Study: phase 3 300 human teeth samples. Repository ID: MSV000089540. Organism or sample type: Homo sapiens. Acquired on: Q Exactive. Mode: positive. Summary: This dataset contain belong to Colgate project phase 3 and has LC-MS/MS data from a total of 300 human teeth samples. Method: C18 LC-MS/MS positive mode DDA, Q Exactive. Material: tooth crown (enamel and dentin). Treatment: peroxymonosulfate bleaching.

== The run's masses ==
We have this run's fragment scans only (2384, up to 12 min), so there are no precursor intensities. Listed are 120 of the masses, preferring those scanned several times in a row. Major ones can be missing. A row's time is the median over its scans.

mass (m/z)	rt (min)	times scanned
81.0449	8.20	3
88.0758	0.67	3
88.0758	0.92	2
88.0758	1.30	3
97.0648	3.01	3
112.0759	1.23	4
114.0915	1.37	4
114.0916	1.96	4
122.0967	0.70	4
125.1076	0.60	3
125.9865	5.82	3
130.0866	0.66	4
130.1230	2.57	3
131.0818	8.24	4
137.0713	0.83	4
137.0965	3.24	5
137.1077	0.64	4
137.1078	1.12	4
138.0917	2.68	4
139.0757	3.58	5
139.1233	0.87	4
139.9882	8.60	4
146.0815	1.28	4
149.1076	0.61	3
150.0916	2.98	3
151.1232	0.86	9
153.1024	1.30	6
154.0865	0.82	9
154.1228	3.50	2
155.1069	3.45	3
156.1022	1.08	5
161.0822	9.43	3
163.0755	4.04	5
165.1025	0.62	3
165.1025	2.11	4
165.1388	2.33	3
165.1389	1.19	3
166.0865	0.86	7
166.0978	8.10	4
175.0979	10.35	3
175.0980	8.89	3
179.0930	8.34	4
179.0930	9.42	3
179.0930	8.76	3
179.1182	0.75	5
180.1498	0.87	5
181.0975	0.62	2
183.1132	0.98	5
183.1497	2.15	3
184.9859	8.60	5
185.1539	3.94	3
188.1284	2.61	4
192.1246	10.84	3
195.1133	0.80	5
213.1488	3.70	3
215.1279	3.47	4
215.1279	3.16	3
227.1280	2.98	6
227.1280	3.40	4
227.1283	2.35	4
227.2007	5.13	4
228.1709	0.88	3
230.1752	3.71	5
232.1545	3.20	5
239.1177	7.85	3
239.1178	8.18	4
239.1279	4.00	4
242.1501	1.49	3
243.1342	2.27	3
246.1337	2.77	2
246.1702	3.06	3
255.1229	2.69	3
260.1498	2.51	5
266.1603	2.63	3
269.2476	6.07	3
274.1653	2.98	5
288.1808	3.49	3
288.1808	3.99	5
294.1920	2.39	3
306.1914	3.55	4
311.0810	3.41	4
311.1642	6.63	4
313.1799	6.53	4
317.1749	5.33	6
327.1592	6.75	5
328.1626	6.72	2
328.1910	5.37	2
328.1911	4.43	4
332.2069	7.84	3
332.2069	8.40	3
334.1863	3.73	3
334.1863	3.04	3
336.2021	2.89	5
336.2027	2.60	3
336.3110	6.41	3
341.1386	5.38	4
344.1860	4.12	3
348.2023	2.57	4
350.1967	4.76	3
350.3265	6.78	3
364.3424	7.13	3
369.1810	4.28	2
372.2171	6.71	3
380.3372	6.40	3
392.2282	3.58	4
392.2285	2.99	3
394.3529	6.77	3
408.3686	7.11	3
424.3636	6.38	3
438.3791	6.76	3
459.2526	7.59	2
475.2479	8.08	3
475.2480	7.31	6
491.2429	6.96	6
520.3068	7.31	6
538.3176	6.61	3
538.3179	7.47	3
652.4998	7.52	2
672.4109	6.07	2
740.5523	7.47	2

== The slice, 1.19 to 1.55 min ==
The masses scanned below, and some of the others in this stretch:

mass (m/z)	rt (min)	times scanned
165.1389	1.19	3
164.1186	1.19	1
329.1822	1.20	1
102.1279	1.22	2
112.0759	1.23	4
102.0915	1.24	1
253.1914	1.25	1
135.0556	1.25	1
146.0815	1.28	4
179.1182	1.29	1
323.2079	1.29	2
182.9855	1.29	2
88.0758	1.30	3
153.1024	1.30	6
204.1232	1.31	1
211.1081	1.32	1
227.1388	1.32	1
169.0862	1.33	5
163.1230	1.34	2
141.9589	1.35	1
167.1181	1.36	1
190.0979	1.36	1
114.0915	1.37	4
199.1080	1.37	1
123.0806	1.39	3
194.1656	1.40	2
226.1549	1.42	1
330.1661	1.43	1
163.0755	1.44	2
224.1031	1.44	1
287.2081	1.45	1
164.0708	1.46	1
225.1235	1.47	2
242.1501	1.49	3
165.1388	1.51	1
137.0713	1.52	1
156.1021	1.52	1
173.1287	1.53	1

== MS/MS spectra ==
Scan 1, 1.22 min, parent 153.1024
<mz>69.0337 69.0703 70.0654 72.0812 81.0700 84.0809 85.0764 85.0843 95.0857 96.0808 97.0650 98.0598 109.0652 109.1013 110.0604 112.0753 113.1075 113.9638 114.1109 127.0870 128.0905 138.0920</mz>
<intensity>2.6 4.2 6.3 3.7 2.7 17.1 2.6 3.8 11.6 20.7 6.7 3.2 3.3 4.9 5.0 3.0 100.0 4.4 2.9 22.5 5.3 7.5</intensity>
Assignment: Tentative composition C8H13N2O+. Confidence 0.71.
Annotated peaks:
69.0703 = C5H9+ (C3H4N2O lost)
70.0654 = C4H8N+ (C4H5NO lost)
84.0809 = C5H10N+ (C3H3NO lost)
95.0857 = C7H11+ (CH2N2O lost)
96.0808 = C6H10N+ (C2H3NO lost)
97.0650 = C6H9O+ (C2H4N2 lost)
110.0604 = C6H8NO+ (C2H5N lost)
127.0870 = C6H11N2O+ (C2H2 lost)

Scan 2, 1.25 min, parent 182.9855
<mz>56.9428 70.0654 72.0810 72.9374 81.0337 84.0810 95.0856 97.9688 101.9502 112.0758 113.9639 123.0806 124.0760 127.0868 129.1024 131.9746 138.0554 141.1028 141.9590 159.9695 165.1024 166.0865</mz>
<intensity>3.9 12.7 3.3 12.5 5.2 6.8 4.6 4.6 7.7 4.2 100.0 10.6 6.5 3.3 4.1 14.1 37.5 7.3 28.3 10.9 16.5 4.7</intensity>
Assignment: Likely iron adduct ion: FeC5H7N2O2+. Confidence 0.70.

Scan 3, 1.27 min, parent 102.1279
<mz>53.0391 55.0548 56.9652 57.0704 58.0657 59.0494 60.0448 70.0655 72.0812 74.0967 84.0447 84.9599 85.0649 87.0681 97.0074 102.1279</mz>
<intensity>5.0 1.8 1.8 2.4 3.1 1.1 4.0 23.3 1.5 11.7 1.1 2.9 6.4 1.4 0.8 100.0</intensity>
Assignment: Likely formula C6H15N ([M+H]+, ion C6H16N+).

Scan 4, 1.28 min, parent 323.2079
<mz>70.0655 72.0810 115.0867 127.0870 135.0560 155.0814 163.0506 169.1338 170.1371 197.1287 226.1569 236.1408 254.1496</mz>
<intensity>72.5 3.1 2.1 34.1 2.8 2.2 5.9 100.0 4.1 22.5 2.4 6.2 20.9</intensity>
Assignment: Likely formula C16H26N4O3 ([M+H]+, ion C16H27N4O3+). Confidence 0.85.
Annotated peaks:
70.0655 = C4H8N+
127.0870 = C6H11N2O+ (C10H16N2O2 lost)
163.0506 = C8H7N2O2+ (C8H20N2O lost)
169.1338 = C9H17N2O+ (C7H10N2O2 lost)
197.1287 = C10H17N2O2+ (C6H10N2O lost)
254.1496 = C12H20N3O3+ (C4H7N lost)

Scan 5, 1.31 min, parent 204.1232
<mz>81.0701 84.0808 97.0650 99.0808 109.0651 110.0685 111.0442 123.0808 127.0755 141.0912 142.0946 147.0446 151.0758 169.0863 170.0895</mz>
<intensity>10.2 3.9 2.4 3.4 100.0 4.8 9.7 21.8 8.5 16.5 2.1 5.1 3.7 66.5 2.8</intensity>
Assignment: Ion formula C9H18NO4+; adduct and structure open. Confidence 1.00. Likely class: Lactones.
Annotated peaks:
81.0701 = C6H9+ (C3H9NO4 lost)
109.0651 = C7H9O+
111.0442 = C6H7O2+
127.0755 = C7H11O2+ (C2H7NO2 lost)
141.0912 = C8H13O2+ (CH5NO2 lost)
169.0863 = C9H13O3+ (H2O + NH3 lost)

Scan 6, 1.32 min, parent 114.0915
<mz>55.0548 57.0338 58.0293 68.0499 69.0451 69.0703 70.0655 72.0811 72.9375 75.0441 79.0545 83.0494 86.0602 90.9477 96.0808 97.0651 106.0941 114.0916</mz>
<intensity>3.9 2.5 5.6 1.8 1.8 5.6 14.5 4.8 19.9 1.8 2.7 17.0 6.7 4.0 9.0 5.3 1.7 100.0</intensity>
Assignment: Ion formula C6H12NO+; adduct and structure open. May be an in-source fragment. Confidence 1.00.
Annotated peaks:
55.0548 = C4H7+ (C2H5NO lost)
57.0338 = C3H5O+ (C3H7N lost)
58.0293 = C2H4NO+ (C4H8 lost)
68.0499 = C4H6N+ (C2H6O lost)
69.0703 = C5H9+ (CH3NO lost)
70.0655 = C4H8N+ (C2H4O lost)
72.0811 = C4H10N+ (C2H2O lost)
79.0545 = C6H7+ (H2O + NH3 lost)
83.0494 = C5H7O+ (CH5N lost)
86.0602 = C4H8NO+ (C2H4 lost)
96.0808 = C6H10N+ (H2O lost)
97.0651 = C6H9O+ (NH3 lost)
114.0916 = C6H12NO+ (precursor)

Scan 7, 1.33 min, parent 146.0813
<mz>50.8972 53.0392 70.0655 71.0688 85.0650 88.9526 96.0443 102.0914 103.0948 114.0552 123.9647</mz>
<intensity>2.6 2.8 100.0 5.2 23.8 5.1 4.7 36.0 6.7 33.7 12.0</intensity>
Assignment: Losses from the precursor: CH4O to 114.0552, CO2 to 102.0914. Ranked ion formulas (unconfirmed): C6H12NO3+ 0.90. If right, neutral C6H11NO3, [M+H]+. Under C6H12NO3+: fragments: 114.0552 C5H8NO2+, 102.0914 C5H12NO+, 96.0443 C5H6NO+, 85.0650 C5H9O+, 70.0655 C4H8N+.

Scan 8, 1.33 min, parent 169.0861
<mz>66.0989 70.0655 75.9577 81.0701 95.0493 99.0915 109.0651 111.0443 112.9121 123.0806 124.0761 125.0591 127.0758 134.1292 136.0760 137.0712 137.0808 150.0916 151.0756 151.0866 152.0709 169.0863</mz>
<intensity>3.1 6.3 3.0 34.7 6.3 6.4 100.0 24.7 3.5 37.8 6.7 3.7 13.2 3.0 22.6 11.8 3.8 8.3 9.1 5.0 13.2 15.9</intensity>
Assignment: Likely formula C9H12O3 ([M+H]+, ion C9H13O3+). Confidence 0.92.
Annotated peaks:
81.0701 = C6H9+ (C3H4O3 lost)
95.0493 = C6H7O+ (C3H6O2 lost)
109.0651 = C7H9O+ (C2H4O2 lost)
111.0443 = C6H7O2+ (C3H6O lost)
127.0758 = C7H11O2+ (C2H2O lost)
151.0756 = C9H11O2+ (H2O lost)
169.0863 = C9H13O3+ (precursor)
Possible structures for C9H12O3 [M+H]+ (probability):
3-methyl-2-(3-oxobutyl)-2H-furan-5-one, CC(=O)CCC1OC(=O)C=C1C 0.22
3,5-dimethyl-5-(2-oxopropyl)furan-2-one, CC(=O)CC1(C)C=C(C)C(=O)O1 0.10
CC(=O)CCC1=C(C)COC1=O (in silico) 0.05
none of these 0.63

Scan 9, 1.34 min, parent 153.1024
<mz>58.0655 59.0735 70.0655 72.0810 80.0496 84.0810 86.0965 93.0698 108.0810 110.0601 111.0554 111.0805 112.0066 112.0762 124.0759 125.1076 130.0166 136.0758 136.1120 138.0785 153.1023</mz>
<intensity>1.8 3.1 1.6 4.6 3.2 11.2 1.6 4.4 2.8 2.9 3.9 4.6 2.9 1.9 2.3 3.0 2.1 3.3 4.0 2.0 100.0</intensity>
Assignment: Ion formula C8H13N2O+; adduct and structure open. Confidence 0.97.
Annotated peaks:
58.0655 = C3H8N+ (C5H5NO lost)
70.0655 = C4H8N+ (C4H5NO lost)
72.0810 = C4H10N+ (C4H3NO lost)
80.0496 = C5H6N+ (C3H7NO lost)
84.0810 = C5H10N+ (C3H3NO lost)
86.0965 = C5H12N+ (C3HNO lost)
93.0698 = C7H9+ (CH4N2O lost)
108.0810 = C7H10N+ (CH3NO lost)
110.0601 = C6H8NO+ (C2H5N lost)
111.0554 = C5H7N2O+ (C3H6 lost)
111.0805 = C7H11O+ (CH2N2 lost)
112.0762 = C6H10NO+ (C2H3N lost)
124.0759 = C7H10NO+ (CH3N lost)
125.1076 = C7H13N2+ (CO lost)
136.0758 = C8H10NO+ (NH3 lost)
138.0785 = C7H10N2O+•
153.1023 = C8H13N2O+ (precursor)

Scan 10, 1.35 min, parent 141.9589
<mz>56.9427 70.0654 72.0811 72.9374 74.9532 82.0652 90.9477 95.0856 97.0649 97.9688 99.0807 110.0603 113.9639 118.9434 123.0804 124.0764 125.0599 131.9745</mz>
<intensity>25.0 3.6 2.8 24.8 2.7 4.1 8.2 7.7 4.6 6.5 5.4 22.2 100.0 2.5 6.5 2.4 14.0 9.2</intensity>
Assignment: Likely iron adduct ion: FeC3H4NO2+. Confidence 0.97.

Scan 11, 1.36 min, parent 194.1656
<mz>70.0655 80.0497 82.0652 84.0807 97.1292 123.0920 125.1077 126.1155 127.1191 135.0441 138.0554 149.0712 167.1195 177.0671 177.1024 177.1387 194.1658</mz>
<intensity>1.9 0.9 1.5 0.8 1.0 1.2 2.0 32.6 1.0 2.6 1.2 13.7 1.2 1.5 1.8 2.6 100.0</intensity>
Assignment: Ion formula C11H20N3+; adduct and structure open. Another ion of the same compound would help confirm this. Confidence 0.91.
Annotated peaks:
70.0655 = C4H8N+ (C7H12N2 lost)
82.0652 = C5H8N+ (C6H12N2 lost)
125.1077 = C7H13N2+ (C4H7N lost)
177.1387 = C11H17N2+ (NH3 lost)
194.1658 = C11H20N3+ (precursor)

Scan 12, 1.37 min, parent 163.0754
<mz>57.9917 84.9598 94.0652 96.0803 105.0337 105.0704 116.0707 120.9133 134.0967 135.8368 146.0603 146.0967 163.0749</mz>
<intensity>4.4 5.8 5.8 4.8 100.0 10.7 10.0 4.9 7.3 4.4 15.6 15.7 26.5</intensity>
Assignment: Ion formula C10H11O2+; adduct and structure open. Confidence 1.00.
Annotated peaks:
105.0337 = C7H5O+ (C3H6O lost)
105.0704 = C8H9+ (C2H2O2 lost)
163.0749 = C10H11O2+ (precursor)
Possible structures for C10H10O2 [M+H]+ (probability):
Benzoylacetone, CC(=O)CC(=O)c1ccccc1 0.27
Allyl benzoate, C=CCOC(=O)c1ccccc1 0.06
none of these 0.67

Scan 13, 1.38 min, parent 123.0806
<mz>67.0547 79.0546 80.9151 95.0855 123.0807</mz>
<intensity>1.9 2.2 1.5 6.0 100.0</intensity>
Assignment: Likely formula C8H10O ([M+H]+, ion C8H11O+). Confidence 0.72.
Annotated peaks:
67.0547 = C5H7+ (C3H4O lost)
79.0546 = C6H7+ (C2H4O lost)
95.0855 = C7H11+ (CO lost)
Possible structures for C8H10O [M+H]+ (probability):
3,4-dimethylcyclopenta-1,4-diene-1-carbaldehyde, CC1=CC(C=O)=CC1C 0.05
2,3-dimethylidenehex-4-enal, C=C(C=O)C(=C)C=CC 0.05
2-methyl-1-(1-methylcycloprop-2-en-1-yl)prop-2-en-1-one, C=C(C)C(=O)C1(C)C=C1 0.04
none of these 0.86

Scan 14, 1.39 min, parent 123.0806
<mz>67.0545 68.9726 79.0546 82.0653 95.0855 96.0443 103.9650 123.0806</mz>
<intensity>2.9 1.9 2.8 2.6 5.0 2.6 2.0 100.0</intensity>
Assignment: Ion formula C8H11O+; adduct and structure open. Confidence 0.99.
Annotated peaks:
67.0545 = C5H7+ (C3H4O lost)
79.0546 = C6H7+ (C2H4O lost)
95.0855 = C7H11+ (CO lost)
Possible structures for C8H10O [M+H]+ (probability):
3-cyclopent-3-en-1-ylprop-2-enal, O=CC=CC1CC=CC1 0.04
2-ethylidenehexa-3,4-dienal, CC=C=CC(C=O)=CC 0.04
3-(cyclopenten-1-yl)prop-2-enal, O=CC=CC1=CCCC1 0.04
none of these 0.88

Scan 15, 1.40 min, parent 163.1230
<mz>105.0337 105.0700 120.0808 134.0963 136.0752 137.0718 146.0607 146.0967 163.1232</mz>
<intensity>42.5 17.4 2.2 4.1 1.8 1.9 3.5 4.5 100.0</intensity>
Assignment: Tentative composition C10H15N2+.

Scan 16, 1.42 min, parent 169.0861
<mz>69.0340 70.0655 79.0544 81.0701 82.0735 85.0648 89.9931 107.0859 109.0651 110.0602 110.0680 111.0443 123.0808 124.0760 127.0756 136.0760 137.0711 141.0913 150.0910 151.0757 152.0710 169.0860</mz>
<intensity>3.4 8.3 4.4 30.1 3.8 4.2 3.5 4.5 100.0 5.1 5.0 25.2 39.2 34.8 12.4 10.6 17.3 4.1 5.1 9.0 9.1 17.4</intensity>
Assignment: Likely formula C9H12O3 ([M+H]+, ion C9H13O3+). Confidence 0.77.
Annotated peaks:
79.0544 = C6H7+ (C3H6O3 lost)
81.0701 = C6H9+ (C3H4O3 lost)
85.0648 = C5H9O+ (C4H4O2 lost)
107.0859 = C8H11+ (CH2O3 lost)
109.0651 = C7H9O+ (C2H4O2 lost)
111.0443 = C6H7O2+ (C3H6O lost)
127.0756 = C7H11O2+ (C2H2O lost)
141.0913 = C8H13O2+ (CO lost)
151.0757 = C9H11O2+ (H2O lost)
169.0860 = C9H13O3+ (precursor)

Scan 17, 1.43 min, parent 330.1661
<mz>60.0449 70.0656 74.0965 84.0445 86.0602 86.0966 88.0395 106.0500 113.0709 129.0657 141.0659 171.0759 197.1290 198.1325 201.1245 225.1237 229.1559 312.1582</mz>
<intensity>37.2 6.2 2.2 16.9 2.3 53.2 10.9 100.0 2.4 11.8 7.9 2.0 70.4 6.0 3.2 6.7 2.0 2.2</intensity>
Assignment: Ion formula C14H24N3O6+; adduct and structure open. Confidence 1.00.
Annotated peaks:
60.0449 = C2H6NO+
70.0656 = C4H8N+
84.0445 = C4H6NO+
86.0966 = C5H12N+
88.0395 = C3H6NO2+
106.0500 = C3H8NO3+
129.0657 = C5H9N2O2+
141.0659 = C6H9N2O2+ (C8H15NO4 lost)
197.1290 = C10H17N2O2+ (C4H7NO4 lost)
225.1237 = C11H17N2O3+ (C3H7NO3 lost)
Possible structures (probability):
Glu-Leu-Ser, CC(C)CC(NC(=O)C(N)CCC(=O)O)C(=O)NC(CO)C(=O)O as [M+H-H2O]+ 0.12
CC(C)CC(NC(=O)C1CCC(=O)N1)C(=O)NC(CO)C(=O)O as [M+H]+ (in silico) 0.07
Glu-Ile-Ser, CCC(C)C(NC(=O)C(N)CCC(=O)O)C(=O)NC(CO)C(=O)O as [M+H-H2O]+ 0.04
none of these 0.77

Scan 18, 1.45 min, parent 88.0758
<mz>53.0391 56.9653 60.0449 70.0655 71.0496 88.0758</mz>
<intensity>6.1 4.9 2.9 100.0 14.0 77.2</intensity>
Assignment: Likely formula C4H9NO ([M+H]+, ion C4H10NO+). Confidence 0.95.
Annotated peaks:
53.0391 = C4H5+ (H2O + NH3 lost)
70.0655 = C4H8N+ (H2O lost)
71.0496 = C4H7O+ (NH3 lost)
88.0758 = C4H10NO+ (precursor)
Possible structures for C4H9NO [M+H]+ (probability):
3-iminobutan-2-ol, CC(=N)C(C)O 0.12
4-iminobutan-2-ol, CC(O)CC=N 0.08
4-iminobutan-1-ol, N=CCCCO 0.05
none of these 0.75

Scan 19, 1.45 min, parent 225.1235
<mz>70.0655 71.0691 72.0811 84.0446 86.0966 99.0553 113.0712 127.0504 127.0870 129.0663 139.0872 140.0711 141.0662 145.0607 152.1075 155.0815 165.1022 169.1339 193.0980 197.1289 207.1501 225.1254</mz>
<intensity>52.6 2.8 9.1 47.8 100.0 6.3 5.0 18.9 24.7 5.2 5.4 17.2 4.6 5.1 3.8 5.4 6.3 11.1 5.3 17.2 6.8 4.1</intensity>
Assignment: Ion formula C11H17N2O3+; adduct and structure open. Confidence 0.99.
Annotated peaks:
70.0655 = C4H8N+ (C7H9NO3 lost)
72.0811 = C4H10N+ (C7H7NO3 lost)
84.0446 = C4H6NO+ (C7H11NO2 lost)
86.0966 = C5H12N+ (C6H5NO3 lost)
99.0553 = C4H7N2O+ (C7H10O2 lost)
113.0712 = C5H9N2O+ (C6H8O2 lost)
127.0504 = C5H7N2O2+ (C6H10O lost)
127.0870 = C6H11N2O+ (C5H6O2 lost)
129.0663 = C5H9N2O2+ (C6H8O lost)
139.0872 = C7H11N2O+ (C4H6O2 lost)
140.0711 = C7H10NO2+ (C4H7NO lost)
141.0662 = C6H9N2O2+ (C5H8O lost)
145.0607 = C5H9N2O3+ (C6H8 lost)
155.0815 = C7H11N2O2+ (C4H6O lost)
165.1022 = C9H13N2O+ (C2H4O2 lost)
169.1339 = C9H17N2O+ (C2O2 lost)
193.0980 = C10H13N2O2+ (CH4O lost)
197.1289 = C10H17N2O2+ (CO lost)
225.1254 = C11H17N2O3+ (precursor)

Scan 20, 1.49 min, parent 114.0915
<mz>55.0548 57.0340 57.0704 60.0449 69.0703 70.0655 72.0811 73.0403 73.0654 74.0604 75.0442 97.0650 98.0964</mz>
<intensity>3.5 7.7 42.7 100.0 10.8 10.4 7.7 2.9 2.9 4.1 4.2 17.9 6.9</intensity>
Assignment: Ion formula C6H12NO+; adduct and structure open. Confidence 1.00.
Annotated peaks:
57.0340 = C3H5O+ (C3H7N lost)
57.0704 = C4H9+ (C2H3NO lost)
60.0449 = C2H6NO+ (C4H6 lost)
69.0703 = C5H9+ (CH3NO lost)
70.0655 = C4H8N+ (C2H4O lost)
72.0811 = C4H10N+ (C2H2O lost)
74.0604 = C3H8NO+ (C3H4 lost)
97.0650 = C6H9O+ (NH3 lost)

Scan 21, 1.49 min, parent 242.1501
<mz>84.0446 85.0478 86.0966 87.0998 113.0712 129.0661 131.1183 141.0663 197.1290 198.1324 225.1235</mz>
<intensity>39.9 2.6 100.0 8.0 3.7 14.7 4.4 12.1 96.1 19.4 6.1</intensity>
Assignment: [M+H]+ of C11H19N3O3; a weak lead is CC(C)CC1NC(=O)C(CCC(N)=O)NC1=O or something close to it. Confidence 0.51. Likely class: Carboxylic acids and derivatives.
Annotated peaks:
84.0446 = C4H6NO+ (C7H14N2O2 lost)
86.0966 = C5H12N+ (C6H8N2O3 lost)
129.0661 = C5H9N2O2+ (C6H11NO lost)
131.1183 = C6H15N2O+ (C5H5NO2 lost)
141.0663 = C6H9N2O2+ (C5H11NO lost)
197.1290 = C10H17N2O2+ (CH3NO lost)
225.1235 = C11H17N2O3+ (NH3 lost)

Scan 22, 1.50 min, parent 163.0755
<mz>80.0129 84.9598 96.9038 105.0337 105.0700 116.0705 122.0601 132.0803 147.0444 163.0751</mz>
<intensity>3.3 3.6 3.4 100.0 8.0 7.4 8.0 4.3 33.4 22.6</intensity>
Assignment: Likely formula C10H10O2 ([M+H]+, ion C10H11O2+). Confidence 0.99.
Annotated peaks:
105.0337 = C7H5O+ (C3H6O lost)
105.0700 = C8H9+ (C2H2O2 lost)
147.0444 = C9H7O2+ (CH4 lost)
163.0751 = C10H11O2+ (precursor)
Possible structures for C10H10O2 [M+H]+ (probability):
Benzoylacetone, CC(=O)CC(=O)c1ccccc1 0.41
3-methyl-4H-chromen-5-ol, CC1=COc2cccc(O)c2C1 0.23
1-(7-methoxycyclohepta-1,3,4,6-tetraen-1-yl)ethanone, COC1=CC=C=CC=C1C(C)=O 0.09
none of these 0.27

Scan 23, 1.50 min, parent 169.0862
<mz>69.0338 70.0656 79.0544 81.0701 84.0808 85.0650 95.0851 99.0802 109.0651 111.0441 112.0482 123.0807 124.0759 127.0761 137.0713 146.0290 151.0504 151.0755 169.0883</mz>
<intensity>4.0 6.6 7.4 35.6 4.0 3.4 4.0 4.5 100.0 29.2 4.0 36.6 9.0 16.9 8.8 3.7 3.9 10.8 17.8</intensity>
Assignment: Ion formula C9H13O3+; adduct and structure open. Confidence 1.00.
Annotated peaks:
69.0338 = C4H5O+ (C5H8O2 lost)
79.0544 = C6H7+ (C3H6O3 lost)
81.0701 = C6H9+ (C3H4O3 lost)
99.0802 = C6H11O+ (C3H2O2 lost)
109.0651 = C7H9O+ (C2H4O2 lost)
111.0441 = C6H7O2+ (C3H6O lost)
127.0761 = C7H11O2+ (C2H2O lost)
151.0755 = C9H11O2+ (H2O lost)
169.0883 = C9H13O3+ (precursor)

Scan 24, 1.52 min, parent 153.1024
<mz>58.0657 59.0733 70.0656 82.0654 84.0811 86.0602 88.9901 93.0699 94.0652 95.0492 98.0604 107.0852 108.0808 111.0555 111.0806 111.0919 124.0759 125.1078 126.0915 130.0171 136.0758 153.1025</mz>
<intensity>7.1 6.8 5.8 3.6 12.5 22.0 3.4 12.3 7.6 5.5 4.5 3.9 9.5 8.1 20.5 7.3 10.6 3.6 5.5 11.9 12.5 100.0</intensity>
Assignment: Ion formula C8H13N2O+; adduct and structure open. Confidence 0.99.
Annotated peaks:
58.0657 = C3H8N+ (C5H5NO lost)
70.0656 = C4H8N+ (C4H5NO lost)
82.0654 = C5H8N+ (C3H5NO lost)
84.0811 = C5H10N+ (C3H3NO lost)
86.0602 = C4H8NO+ (C4H5N lost)
93.0699 = C7H9+ (CH4N2O lost)
94.0652 = C6H8N+ (C2H5NO lost)
95.0492 = C6H7O+ (C2H6N2 lost)
98.0604 = C5H8NO+ (C3H5N lost)
108.0808 = C7H10N+ (CH3NO lost)
111.0555 = C5H7N2O+ (C3H6 lost)
111.0806 = C7H11O+ (CH2N2 lost)
111.0919 = C6H11N2+ (C2H2O lost)
124.0759 = C7H10NO+ (CH3N lost)
125.1078 = C7H13N2+ (CO lost)
126.0915 = C7H12NO+ (HCN lost)
136.0758 = C8H10NO+ (NH3 lost)
153.1025 = C8H13N2O+ (precursor)

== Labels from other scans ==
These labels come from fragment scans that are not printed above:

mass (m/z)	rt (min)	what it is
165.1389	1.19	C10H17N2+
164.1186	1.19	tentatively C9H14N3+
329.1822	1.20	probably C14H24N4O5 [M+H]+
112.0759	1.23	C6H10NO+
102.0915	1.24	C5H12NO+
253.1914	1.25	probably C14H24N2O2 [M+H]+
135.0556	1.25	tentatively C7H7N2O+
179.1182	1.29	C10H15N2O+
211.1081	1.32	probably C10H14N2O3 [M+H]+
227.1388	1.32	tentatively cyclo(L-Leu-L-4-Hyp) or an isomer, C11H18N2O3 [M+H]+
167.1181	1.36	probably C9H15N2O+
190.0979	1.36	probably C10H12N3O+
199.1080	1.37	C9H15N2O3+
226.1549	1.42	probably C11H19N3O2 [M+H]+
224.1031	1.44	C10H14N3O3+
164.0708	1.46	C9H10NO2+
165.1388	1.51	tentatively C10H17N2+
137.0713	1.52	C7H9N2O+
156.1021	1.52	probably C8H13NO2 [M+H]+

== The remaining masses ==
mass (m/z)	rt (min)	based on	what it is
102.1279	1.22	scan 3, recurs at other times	probably C6H15N [M+H]+ (perhaps background, or a peak's tail)
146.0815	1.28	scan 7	no label
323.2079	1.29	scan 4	probably C16H26N4O3 [M+H]+
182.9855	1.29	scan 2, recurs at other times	probably an iron adduct ion (perhaps background, or a peak's tail)
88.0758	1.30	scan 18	probably C4H9NO [M+H]+
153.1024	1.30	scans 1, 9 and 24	tentatively C8H13N2O+
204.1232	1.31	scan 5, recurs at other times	C9H18NO4+ (perhaps background, or a peak's tail)
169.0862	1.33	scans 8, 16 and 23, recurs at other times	probably C9H12O3 [M+H]+ (perhaps background, or a peak's tail)
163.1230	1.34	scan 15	tentatively C10H15N2+
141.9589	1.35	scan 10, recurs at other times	probably an iron adduct ion (perhaps background, or a peak's tail)
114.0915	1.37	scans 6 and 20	C6H12NO+
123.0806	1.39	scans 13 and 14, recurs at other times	probably C8H10O [M+H]+ (perhaps background, or a peak's tail)
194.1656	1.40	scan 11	probably C11H20N3+
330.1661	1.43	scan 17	C14H24N3O6+
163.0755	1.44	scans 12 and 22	probably C10H10O2 [M+H]+
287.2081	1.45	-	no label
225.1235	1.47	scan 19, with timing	probably [M+H-NH3]+ of the molecule that gives 242.1501 (tentatively CC(C)CC1NC(=O)C(CCC(N)=O)NC1=O or an isomer)
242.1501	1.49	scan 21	tentatively CC(C)CC1NC(=O)C(CCC(N)=O)NC1=O or an isomer, C11H19N3O3 [M+H]+
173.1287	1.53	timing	probably [M+NH4]+ of the molecule that gives 156.1021 (C8H13NO2)

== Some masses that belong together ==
- At 1.49 min, 2 masses probably come from one molecule, tentatively CC(C)CC1NC(=O)C(CCC(N)=O)NC1=O or an isomer (C11H19N3O3): 242.1501 [M+H]+ and 225.1235 [M+H-NH3]+.
- At 1.52 min, 2 masses probably come from one molecule, C8H13NO2: 156.1021 [M+H]+ and 173.1287 [M+NH4]+.